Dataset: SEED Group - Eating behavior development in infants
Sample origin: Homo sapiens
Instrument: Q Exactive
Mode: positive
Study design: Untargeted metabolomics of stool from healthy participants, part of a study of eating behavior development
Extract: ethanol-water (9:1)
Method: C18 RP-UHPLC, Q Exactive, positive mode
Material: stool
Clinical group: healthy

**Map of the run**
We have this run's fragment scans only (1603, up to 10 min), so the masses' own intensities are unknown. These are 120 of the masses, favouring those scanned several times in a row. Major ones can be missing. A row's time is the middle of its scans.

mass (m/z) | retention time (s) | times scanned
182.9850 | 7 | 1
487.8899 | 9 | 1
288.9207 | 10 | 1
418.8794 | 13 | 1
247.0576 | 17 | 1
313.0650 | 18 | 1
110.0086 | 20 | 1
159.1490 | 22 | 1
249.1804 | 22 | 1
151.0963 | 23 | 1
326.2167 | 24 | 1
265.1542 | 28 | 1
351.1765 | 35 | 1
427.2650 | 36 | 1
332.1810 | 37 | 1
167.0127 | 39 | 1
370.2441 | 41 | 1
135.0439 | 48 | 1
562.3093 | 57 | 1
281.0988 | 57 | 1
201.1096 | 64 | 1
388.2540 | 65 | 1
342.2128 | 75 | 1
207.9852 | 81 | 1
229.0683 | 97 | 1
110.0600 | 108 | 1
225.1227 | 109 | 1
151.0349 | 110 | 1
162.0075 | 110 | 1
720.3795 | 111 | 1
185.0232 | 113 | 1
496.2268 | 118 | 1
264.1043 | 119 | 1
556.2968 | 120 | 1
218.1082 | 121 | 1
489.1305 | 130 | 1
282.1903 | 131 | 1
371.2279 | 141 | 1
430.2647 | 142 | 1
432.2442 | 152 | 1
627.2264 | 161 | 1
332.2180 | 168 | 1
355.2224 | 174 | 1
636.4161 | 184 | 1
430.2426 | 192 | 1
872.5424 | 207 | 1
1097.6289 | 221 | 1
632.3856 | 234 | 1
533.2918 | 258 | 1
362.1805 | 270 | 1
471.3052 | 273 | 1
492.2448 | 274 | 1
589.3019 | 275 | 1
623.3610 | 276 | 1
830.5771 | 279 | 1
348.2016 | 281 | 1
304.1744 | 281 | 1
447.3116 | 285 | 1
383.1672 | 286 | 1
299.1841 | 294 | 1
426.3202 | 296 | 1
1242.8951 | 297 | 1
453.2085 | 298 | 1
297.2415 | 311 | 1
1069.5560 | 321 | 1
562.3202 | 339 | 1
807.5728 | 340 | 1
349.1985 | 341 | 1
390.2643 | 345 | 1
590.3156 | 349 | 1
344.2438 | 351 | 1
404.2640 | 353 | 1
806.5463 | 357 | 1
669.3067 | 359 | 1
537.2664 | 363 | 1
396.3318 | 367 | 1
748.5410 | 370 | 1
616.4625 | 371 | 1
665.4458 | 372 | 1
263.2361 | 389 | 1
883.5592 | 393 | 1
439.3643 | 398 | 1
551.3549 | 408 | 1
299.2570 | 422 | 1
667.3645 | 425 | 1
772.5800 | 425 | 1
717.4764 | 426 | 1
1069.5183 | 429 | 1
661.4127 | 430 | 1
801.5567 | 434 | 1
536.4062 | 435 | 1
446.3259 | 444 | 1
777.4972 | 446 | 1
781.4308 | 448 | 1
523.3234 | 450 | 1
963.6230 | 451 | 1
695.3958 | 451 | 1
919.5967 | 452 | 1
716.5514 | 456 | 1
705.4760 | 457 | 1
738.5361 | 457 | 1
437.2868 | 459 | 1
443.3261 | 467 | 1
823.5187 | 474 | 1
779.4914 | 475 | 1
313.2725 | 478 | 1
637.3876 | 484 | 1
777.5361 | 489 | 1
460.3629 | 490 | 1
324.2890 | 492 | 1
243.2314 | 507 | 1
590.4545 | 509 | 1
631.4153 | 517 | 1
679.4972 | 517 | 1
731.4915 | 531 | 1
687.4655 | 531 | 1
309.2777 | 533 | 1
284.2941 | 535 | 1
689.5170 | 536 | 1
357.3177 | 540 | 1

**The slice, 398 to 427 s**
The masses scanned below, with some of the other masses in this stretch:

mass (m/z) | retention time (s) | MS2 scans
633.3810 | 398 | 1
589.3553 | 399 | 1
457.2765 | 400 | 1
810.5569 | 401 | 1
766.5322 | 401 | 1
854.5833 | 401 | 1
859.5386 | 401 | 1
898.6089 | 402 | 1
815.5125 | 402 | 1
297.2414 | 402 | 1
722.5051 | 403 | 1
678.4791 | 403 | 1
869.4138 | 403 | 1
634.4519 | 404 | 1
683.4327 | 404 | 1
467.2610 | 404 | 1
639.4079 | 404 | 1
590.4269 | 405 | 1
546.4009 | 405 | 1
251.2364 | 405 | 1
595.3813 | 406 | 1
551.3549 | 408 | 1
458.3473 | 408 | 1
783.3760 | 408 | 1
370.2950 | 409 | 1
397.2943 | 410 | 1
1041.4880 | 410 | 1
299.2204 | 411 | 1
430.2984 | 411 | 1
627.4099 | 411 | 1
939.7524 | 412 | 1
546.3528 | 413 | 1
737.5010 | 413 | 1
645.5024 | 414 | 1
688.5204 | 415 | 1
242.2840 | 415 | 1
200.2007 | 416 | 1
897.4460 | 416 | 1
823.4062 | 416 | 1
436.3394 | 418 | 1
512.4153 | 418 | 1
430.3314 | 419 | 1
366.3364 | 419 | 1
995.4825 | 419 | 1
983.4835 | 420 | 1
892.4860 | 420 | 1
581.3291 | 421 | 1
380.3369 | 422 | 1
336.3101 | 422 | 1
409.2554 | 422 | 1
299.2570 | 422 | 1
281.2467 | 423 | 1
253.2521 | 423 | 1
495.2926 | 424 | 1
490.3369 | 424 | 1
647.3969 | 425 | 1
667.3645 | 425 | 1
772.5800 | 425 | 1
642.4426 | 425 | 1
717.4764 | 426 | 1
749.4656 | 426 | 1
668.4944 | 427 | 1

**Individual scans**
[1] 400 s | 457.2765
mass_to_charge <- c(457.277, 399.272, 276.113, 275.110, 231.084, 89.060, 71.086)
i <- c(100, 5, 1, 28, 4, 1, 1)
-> [M+Na]+ of C22H42O8; probably CCCCCCCCCCCC(=O)OCCOCCOCCOCCOCC(=O)O or a near isomer. Likely class: Carboxylic acids and derivatives.
Peaks:
- 457.277 C22H42NaO8+ (precursor)
- 275.110 C10H20NaO7+
- 231.084 C8H16NaO6+
- 89.060 C4H9O2+
- 71.086 C5H11+

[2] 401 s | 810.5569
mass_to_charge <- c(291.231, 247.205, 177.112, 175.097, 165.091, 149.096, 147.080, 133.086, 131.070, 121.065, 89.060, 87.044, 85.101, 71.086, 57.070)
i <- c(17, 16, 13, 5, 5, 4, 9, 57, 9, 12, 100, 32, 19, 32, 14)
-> [M+NH4]+ of C41H76O14; a weak lead is CCCCCCCCCc1ccc(OCCOCCOCCOCCOCCOCCOCCOCCOCCOCCOCCOCCOCCO)cc1 or something close to it.
Chance of each structure for C41H76O14 [M+NH4]+:
- CCCCCCCCCc1ccc(OCCOCCOCCOCCOCCOCCOCCOCCOCCOCCOCCOCCOCCO)cc1: 0.23
- CCCCCCC(C)(C)c1ccc(OCCOCCOCCOCCOCCOCCOCCOCCOCCOCCOCCOCCOCCO)cc1: 0.05
- CCC(C)CCC(CC)c1ccc(OCCOCCOCCOCCOCCOCCOCCOCCOCCOCCOCCOCCOCCO)cc1: 0.05
- CCCCCC(C)(CC)c1ccc(OCCOCCOCCOCCOCCOCCOCCOCCOCCOCCOCCOCCOCCO)cc1: 0.03
- other: 0.64
Peaks:
- 291.231 C19H31O2+
- 247.205 C17H27O+
- 177.112 C8H17O4+
- 175.097 C8H15O4+
- 165.091 C10H13O2+
- 149.096 C10H13O+
- 147.080 C10H11O+
- 131.070 C6H11O3+
- 121.065 C8H9O+
- 89.060 C4H9O2+
- 87.044 C4H7O2+
- 85.101 C6H13+
- 71.086 C5H11+
- 57.070 C4H9+

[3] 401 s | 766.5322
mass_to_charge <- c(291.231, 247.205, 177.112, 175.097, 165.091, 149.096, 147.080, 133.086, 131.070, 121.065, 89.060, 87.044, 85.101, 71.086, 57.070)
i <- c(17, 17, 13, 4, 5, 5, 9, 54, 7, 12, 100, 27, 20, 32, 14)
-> [M+NH4]+ of C39H72O13; a weak lead is CCCCCCCCCc1ccc(OCCOCCOCCOCCOCCOCCOCCOCCOCCOCCOCCOCCO)cc1 or something close to it.
Chance of each structure for C39H72O13 [M+NH4]+:
- CCCCCCCCCc1ccc(OCCOCCOCCOCCOCCOCCOCCOCCOCCOCCOCCOCCO)cc1: 0.33
- CCCCCCC(C)(C)c1ccc(OCCOCCOCCOCCOCCOCCOCCOCCOCCOCCOCCOCCO)cc1: 0.04
- other: 0.63
Peaks:
- 291.231 C19H31O2+
- 247.205 C17H27O+
- 177.112 C8H17O4+
- 175.097 C8H15O4+
- 165.091 C10H13O2+
- 149.096 C10H13O+
- 147.080 C10H11O+
- 131.070 C6H11O3+
- 121.065 C8H9O+
- 89.060 C4H9O2+
- 87.044 C4H7O2+
- 85.101 C6H13+
- 71.086 C5H11+
- 57.070 C4H9+

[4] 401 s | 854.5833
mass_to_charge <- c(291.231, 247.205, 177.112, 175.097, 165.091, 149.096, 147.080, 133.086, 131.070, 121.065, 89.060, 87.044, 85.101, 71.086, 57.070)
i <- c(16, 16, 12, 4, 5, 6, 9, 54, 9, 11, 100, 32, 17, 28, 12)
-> [M+NH4]+ of C43H80O15; a weak lead is CCCCCCCCCc1ccc(OCCOCCOCCOCCOCCOCCOCCOCCOCCOCCOCCOCCOCCOCCO)cc1 or something close to it. Likely class: Phenol ethers.
Chance of each structure for C43H80O15 [M+NH4]+:
- CCCCCCCCCc1ccc(OCCOCCOCCOCCOCCOCCOCCOCCOCCOCCOCCOCCOCCOCCO)cc1: 0.33
- CCC(C)CCC(CC)c1ccc(OCCOCCOCCOCCOCCOCCOCCOCCOCCOCCOCCOCCOCCOCCO)cc1: 0.06
- CCCCCCC(C)(C)c1ccc(OCCOCCOCCOCCOCCOCCOCCOCCOCCOCCOCCOCCOCCOCCO)cc1: 0.04
- other: 0.57
Peaks:
- 291.231 C19H31O2+
- 247.205 C17H27O+
- 177.112 C8H17O4+
- 175.097 C8H15O4+
- 165.091 C10H13O2+
- 149.096 C10H13O+
- 147.080 C10H11O+
- 131.070 C6H11O3+
- 121.065 C8H9O+
- 89.060 C4H9O2+
- 87.044 C4H7O2+
- 85.101 C6H13+
- 71.086 C5H11+
- 57.070 C4H9+

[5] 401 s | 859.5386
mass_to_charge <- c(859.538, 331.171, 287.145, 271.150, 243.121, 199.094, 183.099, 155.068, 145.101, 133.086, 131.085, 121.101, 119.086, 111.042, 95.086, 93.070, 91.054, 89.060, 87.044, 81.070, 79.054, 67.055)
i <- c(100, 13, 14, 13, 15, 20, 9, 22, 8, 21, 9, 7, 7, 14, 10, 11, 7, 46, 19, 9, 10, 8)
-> Elutes with scan 4, and the two masses fit one molecule, C43H80O15, as [M+NH4]+ there and [M+Na]+ here. That would make the ion C43H80NaO15+.
Chance of each structure for C43H80O15 [M+Na]+:
- CCCCCCCCCc1ccc(OCCOCCOCCOCCOCCOCCOCCOCCOCCOCCOCCOCCOCCOCCO)cc1: 0.23
- other: 0.77
Peaks:
- 859.538 C43H80NaO15+ (precursor)
- 287.145 C12H24NaO6+
- 271.150 C12H24NaO5+
- 243.121 C10H20NaO5+
- 199.094 C8H16NaO4+
- 183.099 C8H16NaO3+
- 155.068 C6H12NaO3+
- 145.101 C11H13+
- 131.085 C10H11+
- 121.101 C9H13+
- 119.086 C9H11+
- 111.042 C4H8NaO2+
- 95.086 C7H11+
- 93.070 C7H9+
- 91.054 C7H7+
- 89.060 C4H9O2+
- 87.044 C4H7O2+
- 81.070 C6H9+
- 79.054 C6H7+
- 67.055 C5H7+

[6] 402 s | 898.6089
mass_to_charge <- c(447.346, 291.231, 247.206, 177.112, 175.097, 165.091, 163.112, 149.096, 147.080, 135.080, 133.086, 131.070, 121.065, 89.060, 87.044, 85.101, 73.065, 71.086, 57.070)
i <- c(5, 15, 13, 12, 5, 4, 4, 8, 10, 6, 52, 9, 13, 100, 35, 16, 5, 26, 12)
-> [M+NH4]+ of C45H84O16; a weak lead is CCCCCCCCCc1ccc(OCCOCCOCCOCCOCCOCCOCCOCCOCCOCCOCCOCCOCCOCCOCCO)cc1 or something close to it.
Chance of each structure for C45H84O16 [M+NH4]+:
- CCCCCCCCCc1ccc(OCCOCCOCCOCCOCCOCCOCCOCCOCCOCCOCCOCCOCCOCCOCCO)cc1: 0.39
- CCC(C)CCC(CC)c1ccc(OCCOCCOCCOCCOCCOCCOCCOCCOCCOCCOCCOCCOCCOCCOCCO)cc1: 0.04
- other: 0.57
Peaks:
- 447.346 C28H47O4+
- 291.231 C19H31O2+
- 247.206 C17H27O+
- 177.112 C8H17O4+
- 175.097 C8H15O4+
- 165.091 C10H13O2+
- 163.112 C11H15O+
- 149.096 C10H13O+
- 147.080 C10H11O+
- 135.080 C9H11O+
- 131.070 C6H11O3+
- 121.065 C8H9O+
- 89.060 C4H9O2+
- 87.044 C4H7O2+
- 85.101 C6H13+
- 73.065 C4H9O+
- 71.086 C5H11+
- 57.070 C4H9+

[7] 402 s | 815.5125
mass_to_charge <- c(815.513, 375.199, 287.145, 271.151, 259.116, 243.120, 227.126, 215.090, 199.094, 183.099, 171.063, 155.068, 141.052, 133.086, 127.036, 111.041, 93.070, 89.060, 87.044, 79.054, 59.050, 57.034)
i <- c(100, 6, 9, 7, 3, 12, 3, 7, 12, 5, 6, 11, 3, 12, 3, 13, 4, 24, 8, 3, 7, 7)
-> Elutes with scan 2, and the two masses fit one molecule, C41H76O14, as [M+NH4]+ there and [M+Na]+ here. [M+Na]+ of C41H76O14; a weak lead is CCCCCCCCCc1ccc(OCCOCCOCCOCCOCCOCCOCCOCCOCCOCCOCCOCCOCCO)cc1 or something close to it.
Chance of each structure for C41H76O14 [M+Na]+:
- CCCCCCCCCc1ccc(OCCOCCOCCOCCOCCOCCOCCOCCOCCOCCOCCOCCOCCO)cc1: 0.32
- CCCCCCC(C)(C)c1ccc(OCCOCCOCCOCCOCCOCCOCCOCCOCCOCCOCCOCCOCCO)cc1: 0.10
- other: 0.58
Peaks:
- 815.513 C41H76NaO14+ (precursor)
- 271.151 C12H24NaO5+
- 259.116 C10H20NaO6+
- 243.120 C10H20NaO5+
- 227.126 C10H20NaO4+
- 215.090 C8H16NaO5+
- 199.094 C8H16NaO4+
- 183.099 C8H16NaO3+
- 171.063 C6H12NaO4+
- 155.068 C6H12NaO3+
- 141.052 C5H10NaO3+
- 127.036 C4H8NaO3+
- 111.041 C4H8NaO2+
- 93.070 C7H9+
- 89.060 C4H9O2+
- 87.044 C4H7O2+
- 79.054 C6H7+
- 59.050 C3H7O+
- 57.034 C3H5O+

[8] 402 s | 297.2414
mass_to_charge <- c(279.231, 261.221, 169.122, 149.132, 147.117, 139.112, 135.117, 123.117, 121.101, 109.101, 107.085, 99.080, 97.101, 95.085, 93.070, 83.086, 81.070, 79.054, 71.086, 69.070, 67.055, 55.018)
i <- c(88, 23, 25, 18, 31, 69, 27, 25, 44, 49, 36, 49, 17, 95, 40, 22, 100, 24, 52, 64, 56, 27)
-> Likely the lipid FA 18:2;O (C18H32O3, [M+H]+).
Peaks:
- 279.231 C18H31O2+
- 261.221 C18H29O+
- 169.122 C10H17O2+
- 149.132 C11H17+
- 147.117 C11H15+
- 139.112 C9H15O+
- 135.117 C10H15+
- 123.117 C9H15+
- 121.101 C9H13+
- 109.101 C8H13+
- 107.085 C8H11+
- 99.080 C6H11O+
- 97.101 C7H13+
- 95.085 C7H11+
- 93.070 C7H9+
- 83.086 C6H11+
- 81.070 C6H9+
- 79.054 C6H7+
- 71.086 C5H11+
- 69.070 C5H9+
- 67.055 C5H7+
- 55.018 C3H3O+

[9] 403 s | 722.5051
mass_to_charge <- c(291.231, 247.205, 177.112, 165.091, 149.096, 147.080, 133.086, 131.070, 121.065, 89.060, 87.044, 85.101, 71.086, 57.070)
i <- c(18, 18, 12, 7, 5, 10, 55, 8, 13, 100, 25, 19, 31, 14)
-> [M+NH4]+ of C37H68O12; a weak lead is CCCCCCCCCc1ccc(OCCOCCOCCOCCOCCOCCOCCOCCOCCOCCOCCO)cc1 or something close to it. Likely class: Phenol ethers.
Chance of each structure for C37H68O12 [M+NH4]+:
- CCCCCCCCCc1ccc(OCCOCCOCCOCCOCCOCCOCCOCCOCCOCCOCCO)cc1: 0.37
- CCCCCCC(C)(C)c1ccc(OCCOCCOCCOCCOCCOCCOCCOCCOCCOCCOCCO)cc1: 0.11
- CCC(C)CCC(CC)c1ccc(OCCOCCOCCOCCOCCOCCOCCOCCOCCOCCOCCO)cc1: 0.06
- other: 0.46
Peaks:
- 291.231 C19H31O2+
- 247.205 C17H27O+
- 177.112 C8H17O4+
- 165.091 C10H13O2+
- 149.096 C10H13O+
- 147.080 C10H11O+
- 131.070 C6H11O3+
- 121.065 C8H9O+
- 89.060 C4H9O2+
- 87.044 C4H7O2+
- 85.101 C6H13+
- 71.086 C5H11+
- 57.070 C4H9+

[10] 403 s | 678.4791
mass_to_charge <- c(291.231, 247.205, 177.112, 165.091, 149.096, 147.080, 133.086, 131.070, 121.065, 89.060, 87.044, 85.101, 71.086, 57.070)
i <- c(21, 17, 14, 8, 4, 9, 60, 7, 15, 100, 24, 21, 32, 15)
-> [M+NH4]+ of C35H64O11; a weak lead is CCCCCCCCCc1ccc(OCCOCCOCCOCCOCCOCCOCCOCCOCCOCCO)cc1 or something close to it. Likely class: Phenol ethers.
Chance of each structure for C35H64O11 [M+NH4]+:
- CCCCCCCCCc1ccc(OCCOCCOCCOCCOCCOCCOCCOCCOCCOCCO)cc1: 0.18
- CCCCCCC(C)(C)c1ccc(OCCOCCOCCOCCOCCOCCOCCOCCOCCOCCO)cc1: 0.14
- CC(C)CC(C)CC(C)c1ccc(OCCOCCOCCOCCOCCOCCOCCOCCOCCOCCO)cc1: 0.06
- other: 0.62
Peaks:
- 291.231 C19H31O2+
- 247.205 C17H27O+
- 177.112 C8H17O4+
- 165.091 C10H13O2+
- 149.096 C10H13O+
- 147.080 C10H11O+
- 131.070 C6H11O3+
- 121.065 C8H9O+
- 89.060 C4H9O2+
- 87.044 C4H7O2+
- 85.101 C6H13+
- 71.086 C5H11+
- 57.070 C4H9+

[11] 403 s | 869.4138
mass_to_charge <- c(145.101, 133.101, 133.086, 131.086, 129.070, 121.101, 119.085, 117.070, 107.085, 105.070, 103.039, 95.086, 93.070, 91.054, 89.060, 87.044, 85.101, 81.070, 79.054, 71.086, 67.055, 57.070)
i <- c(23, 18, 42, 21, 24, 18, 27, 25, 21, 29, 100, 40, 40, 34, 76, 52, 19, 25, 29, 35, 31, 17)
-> By mass alone: 145.101 C11H13+, 131.086 C10H11+, 129.070 C10H9+, 121.101 C9H13+, 119.085 C9H11+, 117.070 C9H9+, 107.085 C8H11+, 105.070 C8H9+, 103.039 C4H7O3+, 95.086 C7H11+, 93.070 C7H9+, 91.054 C7H7+, 89.060 C4H9O2+, 87.044 C4H7O2+, 85.101 C6H13+, 81.070 C6H9+, 79.054 C6H7+, 71.086 C5H11+, 67.055 C5H7+, 57.070 C4H9+. Often a marker: 91.054 (benzyl or tropylium), 89.060 (polyethylene glycol unit); isomers are possible. Formula: undetermined. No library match.

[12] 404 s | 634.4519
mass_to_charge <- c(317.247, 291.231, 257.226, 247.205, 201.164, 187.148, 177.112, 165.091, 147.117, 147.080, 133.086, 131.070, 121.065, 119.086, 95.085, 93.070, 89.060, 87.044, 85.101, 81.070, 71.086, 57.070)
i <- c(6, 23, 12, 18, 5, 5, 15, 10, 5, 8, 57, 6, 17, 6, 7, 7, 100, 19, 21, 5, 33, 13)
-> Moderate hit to Nonoxynol-9, CCCCCCCCCc1ccc(OCCOCCOCCOCCOCCOCCOCCOCCOCCO)cc1; C33H60O10 as [M+NH4]+. The formula is firmer than the structure. (Benzenoids / Phenol ethers).
Peaks:
- 291.231 C19H31O2+
- 247.205 C17H27O+
- 177.112 C8H17O4+
- 165.091 C10H13O2+
- 147.080 C10H11O+
- 131.070 C6H11O3+
- 121.065 C8H9O+
- 119.086 C9H11+
- 93.070 C7H9+
- 89.060 C4H9O2+
- 87.044 C4H7O2+
- 85.101 C6H13+
- 71.086 C5H11+
- 57.070 C4H9+

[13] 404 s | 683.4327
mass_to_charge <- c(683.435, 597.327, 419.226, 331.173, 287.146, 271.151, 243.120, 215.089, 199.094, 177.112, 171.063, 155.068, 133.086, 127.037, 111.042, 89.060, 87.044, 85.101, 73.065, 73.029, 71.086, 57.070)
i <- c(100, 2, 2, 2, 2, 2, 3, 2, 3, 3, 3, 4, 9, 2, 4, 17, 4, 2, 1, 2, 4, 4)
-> Appears at about the same time as scan 10, and the two masses fit one molecule, C35H64O11, as [M+NH4]+ there and [M+Na]+ here. The ion is then C35H64NaO11+.
Chance of each structure for C35H64O11 [M+Na]+:
- CCCCCCC(C)(C)c1ccc(OCCOCCOCCOCCOCCOCCOCCOCCOCCOCCO)cc1: 0.13
- CCCCCCCCCc1ccc(OCCOCCOCCOCCOCCOCCOCCOCCOCCOCCO)cc1: 0.08
- other: 0.79
Peaks:
- 683.435 C35H64NaO11+ (precursor)
- 597.327 C29H50NaO11+
- 331.173 C14H28NaO7+
- 287.146 C12H24NaO6+
- 271.151 C12H24NaO5+
- 243.120 C10H20NaO5+
- 215.089 C8H16NaO5+
- 199.094 C8H16NaO4+
- 177.112 C8H17O4+
- 171.063 C6H12NaO4+
- 155.068 C6H12NaO3+
- 127.037 C4H8NaO3+
- 111.042 C4H8NaO2+
- 89.060 C4H9O2+
- 87.044 C4H7O2+
- 85.101 C6H13+
- 73.065 C4H9O+
- 73.029 C3H5O2+
- 71.086 C5H11+
- 57.070 C4H9+

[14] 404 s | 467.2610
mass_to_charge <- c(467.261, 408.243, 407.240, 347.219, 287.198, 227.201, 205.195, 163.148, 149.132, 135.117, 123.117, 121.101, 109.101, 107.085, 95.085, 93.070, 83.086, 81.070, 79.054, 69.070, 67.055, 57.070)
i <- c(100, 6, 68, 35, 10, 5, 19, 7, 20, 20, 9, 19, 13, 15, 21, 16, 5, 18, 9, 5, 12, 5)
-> Ion C23H40NaO8+, likely [M+Na]+ of C23H40O8; structure open.
Peaks:
- 467.261 C23H40NaO8+ (precursor)
- 407.240 C21H36NaO6+
- 347.219 C19H32NaO4+
- 287.198 C17H28NaO2+
- 227.201 C14H27O2+
- 205.195 C15H25+
- 163.148 C12H19+
- 149.132 C11H17+
- 135.117 C10H15+
- 123.117 C9H15+
- 121.101 C9H13+
- 109.101 C8H13+
- 107.085 C8H11+
- 95.085 C7H11+
- 93.070 C7H9+
- 83.086 C6H11+
- 81.070 C6H9+
- 79.054 C6H7+
- 69.070 C5H9+
- 67.055 C5H7+
- 57.070 C4H9+

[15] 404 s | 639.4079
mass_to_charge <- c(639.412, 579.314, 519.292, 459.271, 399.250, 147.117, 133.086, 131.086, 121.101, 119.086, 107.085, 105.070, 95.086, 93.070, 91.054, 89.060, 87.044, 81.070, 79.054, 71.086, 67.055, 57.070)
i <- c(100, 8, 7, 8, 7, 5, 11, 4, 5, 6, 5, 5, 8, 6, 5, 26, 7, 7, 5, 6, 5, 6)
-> Elutes with scan 12, and the two masses fit one molecule, C33H60O10, as [M+NH4]+ there and [M+Na]+ here. Going by this scan only: Best ion formula, uncertain: C35H59O10+. This scan alone may not settle the call.
Peaks:
- 639.412 C35H59O10+ (precursor)
- 147.117 C11H15+
- 131.086 C10H11+
- 121.101 C9H13+
- 119.086 C9H11+
- 107.085 C8H11+
- 105.070 C8H9+
- 95.086 C7H11+
- 93.070 C7H9+
- 91.054 C7H7+
- 87.044 C4H7O2+
- 81.070 C6H9+
- 79.054 C6H7+
- 71.086 C5H11+
- 67.055 C5H7+
- 57.070 C4H9+

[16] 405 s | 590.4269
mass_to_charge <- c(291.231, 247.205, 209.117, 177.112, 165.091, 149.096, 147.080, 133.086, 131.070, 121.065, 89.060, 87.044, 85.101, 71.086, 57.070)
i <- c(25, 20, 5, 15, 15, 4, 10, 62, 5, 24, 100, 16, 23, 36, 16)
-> [M+NH4]+ of C31H56O9; a weak lead is CCCCCCCCCc1ccc(OCCOCCOCCOCCOCCOCCOCCOCCO)cc1 or something close to it. Likely class: Phenol ethers.
Chance of each structure for C31H56O9 [M+NH4]+:
- CCCCCCCCCc1ccc(OCCOCCOCCOCCOCCOCCOCCOCCO)cc1: 0.30
- CCCCCCC(C)(C)c1ccc(OCCOCCOCCOCCOCCOCCOCCOCCO)cc1: 0.20
- other: 0.50
Peaks:
- 291.231 C19H31O2+
- 247.205 C17H27O+
- 209.117 C12H17O3+
- 165.091 C10H13O2+
- 149.096 C10H13O+
- 147.080 C10H11O+
- 131.070 C6H11O3+
- 121.065 C8H9O+
- 87.044 C4H7O2+
- 85.101 C6H13+
- 71.086 C5H11+
- 57.070 C4H9+

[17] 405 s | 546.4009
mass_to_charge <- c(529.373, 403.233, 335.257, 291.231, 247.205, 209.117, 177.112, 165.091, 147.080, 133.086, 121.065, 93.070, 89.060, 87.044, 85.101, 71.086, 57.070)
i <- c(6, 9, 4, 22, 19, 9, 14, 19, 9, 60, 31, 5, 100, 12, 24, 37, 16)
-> [M+NH4]+ of C29H52O8; a weak lead is CCCCCCCCCc1ccc(OCCOCCOCCOCCOCCOCCOCCO)cc1 or something close to it. Likely class: Benzene and substituted derivatives.
Chance of each structure for C29H52O8 [M+NH4]+:
- CCCCCCCCCc1ccc(OCCOCCOCCOCCOCCOCCOCCO)cc1: 0.22
- CCCCCCC(C)(C)c1ccc(OCCOCCOCCOCCOCCOCCOCCO)cc1: 0.18
- other: 0.60
Peaks:
- 529.373 C29H53O8+
- 403.233 C20H35O8+
- 291.231 C19H31O2+
- 247.205 C17H27O+
- 209.117 C12H17O3+
- 165.091 C10H13O2+
- 147.080 C10H11O+
- 121.065 C8H9O+
- 93.070 C7H9+
- 87.044 C4H7O2+
- 85.101 C6H13+
- 71.086 C5H11+
- 57.070 C4H9+

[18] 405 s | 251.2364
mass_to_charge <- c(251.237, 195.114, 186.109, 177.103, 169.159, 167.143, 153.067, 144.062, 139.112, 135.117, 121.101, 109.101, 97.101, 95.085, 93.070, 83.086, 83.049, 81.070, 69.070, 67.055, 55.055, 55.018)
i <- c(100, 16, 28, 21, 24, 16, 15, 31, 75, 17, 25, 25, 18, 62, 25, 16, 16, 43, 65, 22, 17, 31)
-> The ion is C17H31O+. Likely class: Organooxygen compounds.
Peaks:
- 251.237 C17H31O+ (precursor)
- 169.159 C11H21O+
- 167.143 C11H19O+
- 139.112 C9H15O+
- 135.117 C10H15+
- 121.101 C9H13+
- 109.101 C8H13+
- 97.101 C7H13+
- 95.085 C7H11+
- 93.070 C7H9+
- 83.086 C6H11+
- 83.049 C5H7O+
- 81.070 C6H9+
- 69.070 C5H9+
- 67.055 C5H7+
- 55.055 C4H7+
- 55.018 C3H3O+

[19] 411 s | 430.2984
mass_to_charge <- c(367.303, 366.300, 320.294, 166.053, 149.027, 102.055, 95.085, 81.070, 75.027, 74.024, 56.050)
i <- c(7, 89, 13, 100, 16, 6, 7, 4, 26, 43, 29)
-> Ion C23H44NO4S+, likely [M+H]+ of C23H43NO4S; structure open. Likely class: Carboxylic acids and derivatives.
Peaks:
- 366.300 C22H40NO3+
- 320.294 C21H38NO+
- 166.053 C5H12NO3S+
- 149.027 C5H9O3S+
- 102.055 C4H8NO2+
- 95.085 C7H11+
- 81.070 C6H9+
- 75.027 C3H7S+
- 74.024 C2H4NO2+
- 56.050 C3H6N+

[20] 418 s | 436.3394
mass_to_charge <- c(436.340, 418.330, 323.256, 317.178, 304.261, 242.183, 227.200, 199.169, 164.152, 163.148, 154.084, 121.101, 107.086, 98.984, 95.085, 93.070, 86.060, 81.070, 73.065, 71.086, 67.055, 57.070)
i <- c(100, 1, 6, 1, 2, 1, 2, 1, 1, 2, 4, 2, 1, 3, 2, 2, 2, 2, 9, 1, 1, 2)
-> Ion C24H47NNaO4+, likely [M+Na]+ of C24H47NO4; structure open. Likely class: Carboxylic acids and derivatives.
Peaks:
- 436.340 C24H47NNaO4+ (precursor)
- 418.330 C24H45NNaO3+
- 323.256 C18H36NaO3+
- 304.261 C18H35NNaO+
- 227.200 C14H27O2+
- 199.169 C12H23O2+
- 163.148 C12H19+
- 154.084 C6H13NNaO2+
- 121.101 C9H13+
- 107.086 C8H11+
- 95.085 C7H11+
- 93.070 C7H9+
- 86.060 C4H8NO+
- 81.070 C6H9+
- 73.065 C4H9O+
- 71.086 C5H11+
- 67.055 C5H7+
- 57.070 C4H9+

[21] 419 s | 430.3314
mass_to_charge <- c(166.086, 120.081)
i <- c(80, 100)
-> FA 18:1 amide of phenylalanine, C27H43NO3, [M+H]+ (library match). Double-bond position and branching are not determined. Belongs to N-acyl amide.
Peaks:
- 166.086 C9H12NO2+
- 120.081 C8H10N+

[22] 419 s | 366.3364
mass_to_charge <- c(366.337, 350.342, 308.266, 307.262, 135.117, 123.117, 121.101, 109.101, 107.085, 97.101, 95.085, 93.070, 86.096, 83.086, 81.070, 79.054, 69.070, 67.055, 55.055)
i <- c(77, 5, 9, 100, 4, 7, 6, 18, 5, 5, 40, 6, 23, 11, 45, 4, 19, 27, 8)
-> Tentatively the lipid FA 18:2 ester of choline (C23H44NO2, [M]+).
Peaks:
- 366.337 C23H44NO2+ (precursor)
- 307.262 C20H35O2+
- 135.117 C10H15+
- 123.117 C9H15+
- 121.101 C9H13+
- 109.101 C8H13+
- 107.085 C8H11+
- 97.101 C7H13+
- 95.085 C7H11+
- 93.070 C7H9+
- 86.096 C5H12N+
- 83.086 C6H11+
- 81.070 C6H9+
- 79.054 C6H7+
- 69.070 C5H9+
- 67.055 C5H7+
- 55.055 C4H7+

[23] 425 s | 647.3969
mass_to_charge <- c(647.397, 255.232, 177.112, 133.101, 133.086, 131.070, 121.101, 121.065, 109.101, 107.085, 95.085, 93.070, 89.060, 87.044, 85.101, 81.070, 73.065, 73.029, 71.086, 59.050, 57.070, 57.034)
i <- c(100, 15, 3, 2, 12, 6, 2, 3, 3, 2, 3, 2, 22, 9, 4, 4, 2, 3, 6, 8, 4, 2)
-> Ion C31H60NaO12+, likely [M+Na]+ of C31H60O12; structure open. Likely class: Carboxylic acids and derivatives. This ion alone may not settle the call.
Peaks:
- 647.397 C31H60NaO12+ (precursor)
- 255.232 C16H31O2+
- 177.112 C8H17O4+
- 131.070 C6H11O3+
- 121.101 C9H13+
- 121.065 C8H9O+
- 109.101 C8H13+
- 107.085 C8H11+
- 95.085 C7H11+
- 93.070 C7H9+
- 89.060 C4H9O2+
- 87.044 C4H7O2+
- 85.101 C6H13+
- 81.070 C6H9+
- 73.065 C4H9O+
- 73.029 C3H5O2+
- 71.086 C5H11+
- 59.050 C3H7O+
- 57.070 C4H9+
- 57.034 C3H5O+

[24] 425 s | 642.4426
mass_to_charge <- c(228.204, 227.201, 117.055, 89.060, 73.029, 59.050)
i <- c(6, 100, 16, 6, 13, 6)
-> Elutes with scan 23, and the two masses fit one molecule, C31H60O12, as [M+Na]+ there and [M+NH4]+ here. So this ion is probably C31H64NO12+.
Chance of each structure for C31H60O12 [M+NH4]+:
- CCCCCCCCCCCC(=O)OCCOCCOCCOCCOCCOCCOCCOCCOCCC(=O)O: 0.49
- CCCCCCCCCCCC(=O)OCCOCCOCCOCCOCCOCCOCCOCCOCC(=O)OC: 0.25
- other: 0.26
Peaks:
- 227.201 C14H27O2+
- 117.055 C5H9O3+
- 89.060 C4H9O2+
- 73.029 C3H5O2+
- 59.050 C3H7O+

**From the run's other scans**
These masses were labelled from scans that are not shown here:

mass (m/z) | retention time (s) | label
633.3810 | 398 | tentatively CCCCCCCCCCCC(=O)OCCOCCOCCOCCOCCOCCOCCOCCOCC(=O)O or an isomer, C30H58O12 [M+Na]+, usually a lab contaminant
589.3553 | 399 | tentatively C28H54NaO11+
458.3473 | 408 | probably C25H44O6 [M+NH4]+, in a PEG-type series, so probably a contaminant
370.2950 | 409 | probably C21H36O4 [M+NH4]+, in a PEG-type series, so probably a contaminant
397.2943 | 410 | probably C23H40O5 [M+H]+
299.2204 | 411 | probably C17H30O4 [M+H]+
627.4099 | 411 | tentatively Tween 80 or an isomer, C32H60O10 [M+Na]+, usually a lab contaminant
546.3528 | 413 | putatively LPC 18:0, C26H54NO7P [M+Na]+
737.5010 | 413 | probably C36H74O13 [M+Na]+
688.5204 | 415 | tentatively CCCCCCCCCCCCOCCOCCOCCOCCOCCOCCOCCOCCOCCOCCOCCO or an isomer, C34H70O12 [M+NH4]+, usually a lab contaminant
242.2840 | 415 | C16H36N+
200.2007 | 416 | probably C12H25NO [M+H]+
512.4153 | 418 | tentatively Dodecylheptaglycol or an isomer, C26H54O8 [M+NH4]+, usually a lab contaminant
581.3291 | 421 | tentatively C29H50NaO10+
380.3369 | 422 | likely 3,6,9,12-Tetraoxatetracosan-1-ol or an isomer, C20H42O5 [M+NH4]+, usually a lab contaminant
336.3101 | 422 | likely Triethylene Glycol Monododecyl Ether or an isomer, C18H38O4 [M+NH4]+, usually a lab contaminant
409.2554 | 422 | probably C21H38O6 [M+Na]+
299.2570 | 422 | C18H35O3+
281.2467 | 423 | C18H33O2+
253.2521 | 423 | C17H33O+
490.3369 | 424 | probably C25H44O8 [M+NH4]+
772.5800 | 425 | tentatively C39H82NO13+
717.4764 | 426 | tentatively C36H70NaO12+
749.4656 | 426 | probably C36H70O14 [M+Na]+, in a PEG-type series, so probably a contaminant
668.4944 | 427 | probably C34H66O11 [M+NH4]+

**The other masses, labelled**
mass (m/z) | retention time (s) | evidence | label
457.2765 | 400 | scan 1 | likely CCCCCCCCCCCC(=O)OCCOCCOCCOCCOCC(=O)O or an isomer, C22H42O8 [M+Na]+, usually a lab contaminant
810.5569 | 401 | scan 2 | tentatively CCCCCCCCCc1ccc(OCCOCCOCCOCCOCCOCCOCCOCCOCCOCCOCCOCCOCCO)cc1 or an isomer, C41H76O14 [M+NH4]+, usually a lab contaminant
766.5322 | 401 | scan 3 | tentatively CCCCCCCCCc1ccc(OCCOCCOCCOCCOCCOCCOCCOCCOCCOCCOCCOCCO)cc1 or an isomer, C39H72O13 [M+NH4]+, usually a lab contaminant
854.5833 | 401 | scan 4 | tentatively CCCCCCCCCc1ccc(OCCOCCOCCOCCOCCOCCOCCOCCOCCOCCOCCOCCOCCOCCO)cc1 or an isomer, C43H80O15 [M+NH4]+, usually a lab contaminant
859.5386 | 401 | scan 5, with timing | probably [M+Na]+ of the molecule that gives 854.5833 (C43H80O15), usually a lab contaminant
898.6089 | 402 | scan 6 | tentatively CCCCCCCCCc1ccc(OCCOCCOCCOCCOCCOCCOCCOCCOCCOCCOCCOCCOCCOCCOCCO)cc1 or an isomer, C45H84O16 [M+NH4]+, usually a lab contaminant
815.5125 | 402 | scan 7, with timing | probably [M+Na]+ of the molecule that gives 810.5569 (C41H76O14), usually a lab contaminant
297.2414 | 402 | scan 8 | likely FA 18:2;O, C18H32O3 [M+H]+
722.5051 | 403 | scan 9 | tentatively CCCCCCCCCc1ccc(OCCOCCOCCOCCOCCOCCOCCOCCOCCOCCOCCO)cc1 or an isomer, C37H68O12 [M+NH4]+, usually a lab contaminant
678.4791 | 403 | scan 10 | tentatively CCCCCCCCCc1ccc(OCCOCCOCCOCCOCCOCCOCCOCCOCCOCCO)cc1 or an isomer, C35H64O11 [M+NH4]+, usually a lab contaminant
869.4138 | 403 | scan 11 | unknown
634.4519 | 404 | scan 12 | tentatively Nonoxynol-9 or an isomer, C33H60O10 [M+NH4]+, usually a lab contaminant
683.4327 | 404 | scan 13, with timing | probably [M+Na]+ of the molecule that gives 678.4791 (C35H64O11), usually a lab contaminant
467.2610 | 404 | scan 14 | probably C23H40O8 [M+Na]+
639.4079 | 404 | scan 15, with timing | tentatively C35H59O10+, though it may just be [M+Na]+ of the molecule that gives 634.4519 (tentatively Nonoxynol-9 or an isomer), usually a lab contaminant
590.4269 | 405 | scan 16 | tentatively CCCCCCCCCc1ccc(OCCOCCOCCOCCOCCOCCOCCOCCO)cc1 or an isomer, C31H56O9 [M+NH4]+, usually a lab contaminant
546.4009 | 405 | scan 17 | tentatively CCCCCCCCCc1ccc(OCCOCCOCCOCCOCCOCCOCCO)cc1 or an isomer, C29H52O8 [M+NH4]+, usually a lab contaminant
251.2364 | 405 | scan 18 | C17H31O+
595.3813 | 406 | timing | probably [M+Na]+ of the molecule that gives 590.4269 (tentatively CCCCCCCCCc1ccc(OCCOCCOCCOCCOCCOCCOCCOCCO)cc1 or an isomer), usually a lab contaminant
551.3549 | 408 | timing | probably [M+Na]+ of the molecule that gives 546.4009 (tentatively CCCCCCCCCc1ccc(OCCOCCOCCOCCOCCOCCOCCO)cc1 or an isomer), usually a lab contaminant
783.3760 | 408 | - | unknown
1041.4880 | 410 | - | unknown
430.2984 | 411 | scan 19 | probably C23H43NO4S [M+H]+
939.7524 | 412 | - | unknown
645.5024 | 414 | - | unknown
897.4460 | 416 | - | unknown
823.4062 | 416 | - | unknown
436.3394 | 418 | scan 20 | probably C24H47NO4 [M+Na]+
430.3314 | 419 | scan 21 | putatively FA 18:1 amide of phenylalanine, C27H43NO3 [M+H]+
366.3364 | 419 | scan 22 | tentatively FA 18:2 ester of choline, C23H44NO2 [M]+
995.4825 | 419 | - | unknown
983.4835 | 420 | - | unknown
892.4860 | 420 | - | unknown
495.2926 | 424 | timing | probably [M+Na]+ of the molecule that gives 490.3369 (C25H44O8)
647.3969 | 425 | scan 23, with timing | probably [M+Na]+ of the molecule that gives 642.4426 (C31H60O12)
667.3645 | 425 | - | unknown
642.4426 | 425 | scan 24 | probably C31H60O12 [M+NH4]+

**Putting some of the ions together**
- At 401 s, 2 masses probably come from one molecule, tentatively CCCCCCCCCc1ccc(OCCOCCOCCOCCOCCOCCOCCOCCOCCOCCOCCOCCOCCO)cc1 or an isomer (C41H76O14), usually a lab contaminant: 810.5569 [M+NH4]+ and 815.5125 [M+Na]+.
- At 401 s, 2 masses probably come from one molecule, tentatively CCCCCCCCCc1ccc(OCCOCCOCCOCCOCCOCCOCCOCCOCCOCCOCCOCCOCCOCCO)cc1 or an isomer (C43H80O15), usually a lab contaminant: 854.5833 [M+NH4]+ and 859.5386 [M+Na]+.
- At 403 s, 2 masses probably come from one molecule, tentatively CCCCCCCCCc1ccc(OCCOCCOCCOCCOCCOCCOCCOCCOCCOCCO)cc1 or an isomer (C35H64O11), usually a lab contaminant: 678.4791 [M+NH4]+ and 683.4327 [M+Na]+.
- At 405 s, 2 masses probably come from one molecule, tentatively CCCCCCCCCc1ccc(OCCOCCOCCOCCOCCOCCOCCOCCO)cc1 or an isomer (C31H56O9), usually a lab contaminant: 590.4269 [M+NH4]+ and 595.3813 [M+Na]+.
- At 405 s, 2 masses probably come from one molecule, tentatively CCCCCCCCCc1ccc(OCCOCCOCCOCCOCCOCCOCCO)cc1 or an isomer (C29H52O8), usually a lab contaminant: 546.4009 [M+NH4]+ and 551.3549 [M+Na]+.
- At 424 s, 2 masses probably come from one molecule, C25H44O8: 490.3369 [M+NH4]+ and 495.2926 [M+Na]+.
- At 425 s, 2 masses probably come from one molecule, C31H60O12: 642.4426 [M+NH4]+ and 647.3969 [M+Na]+.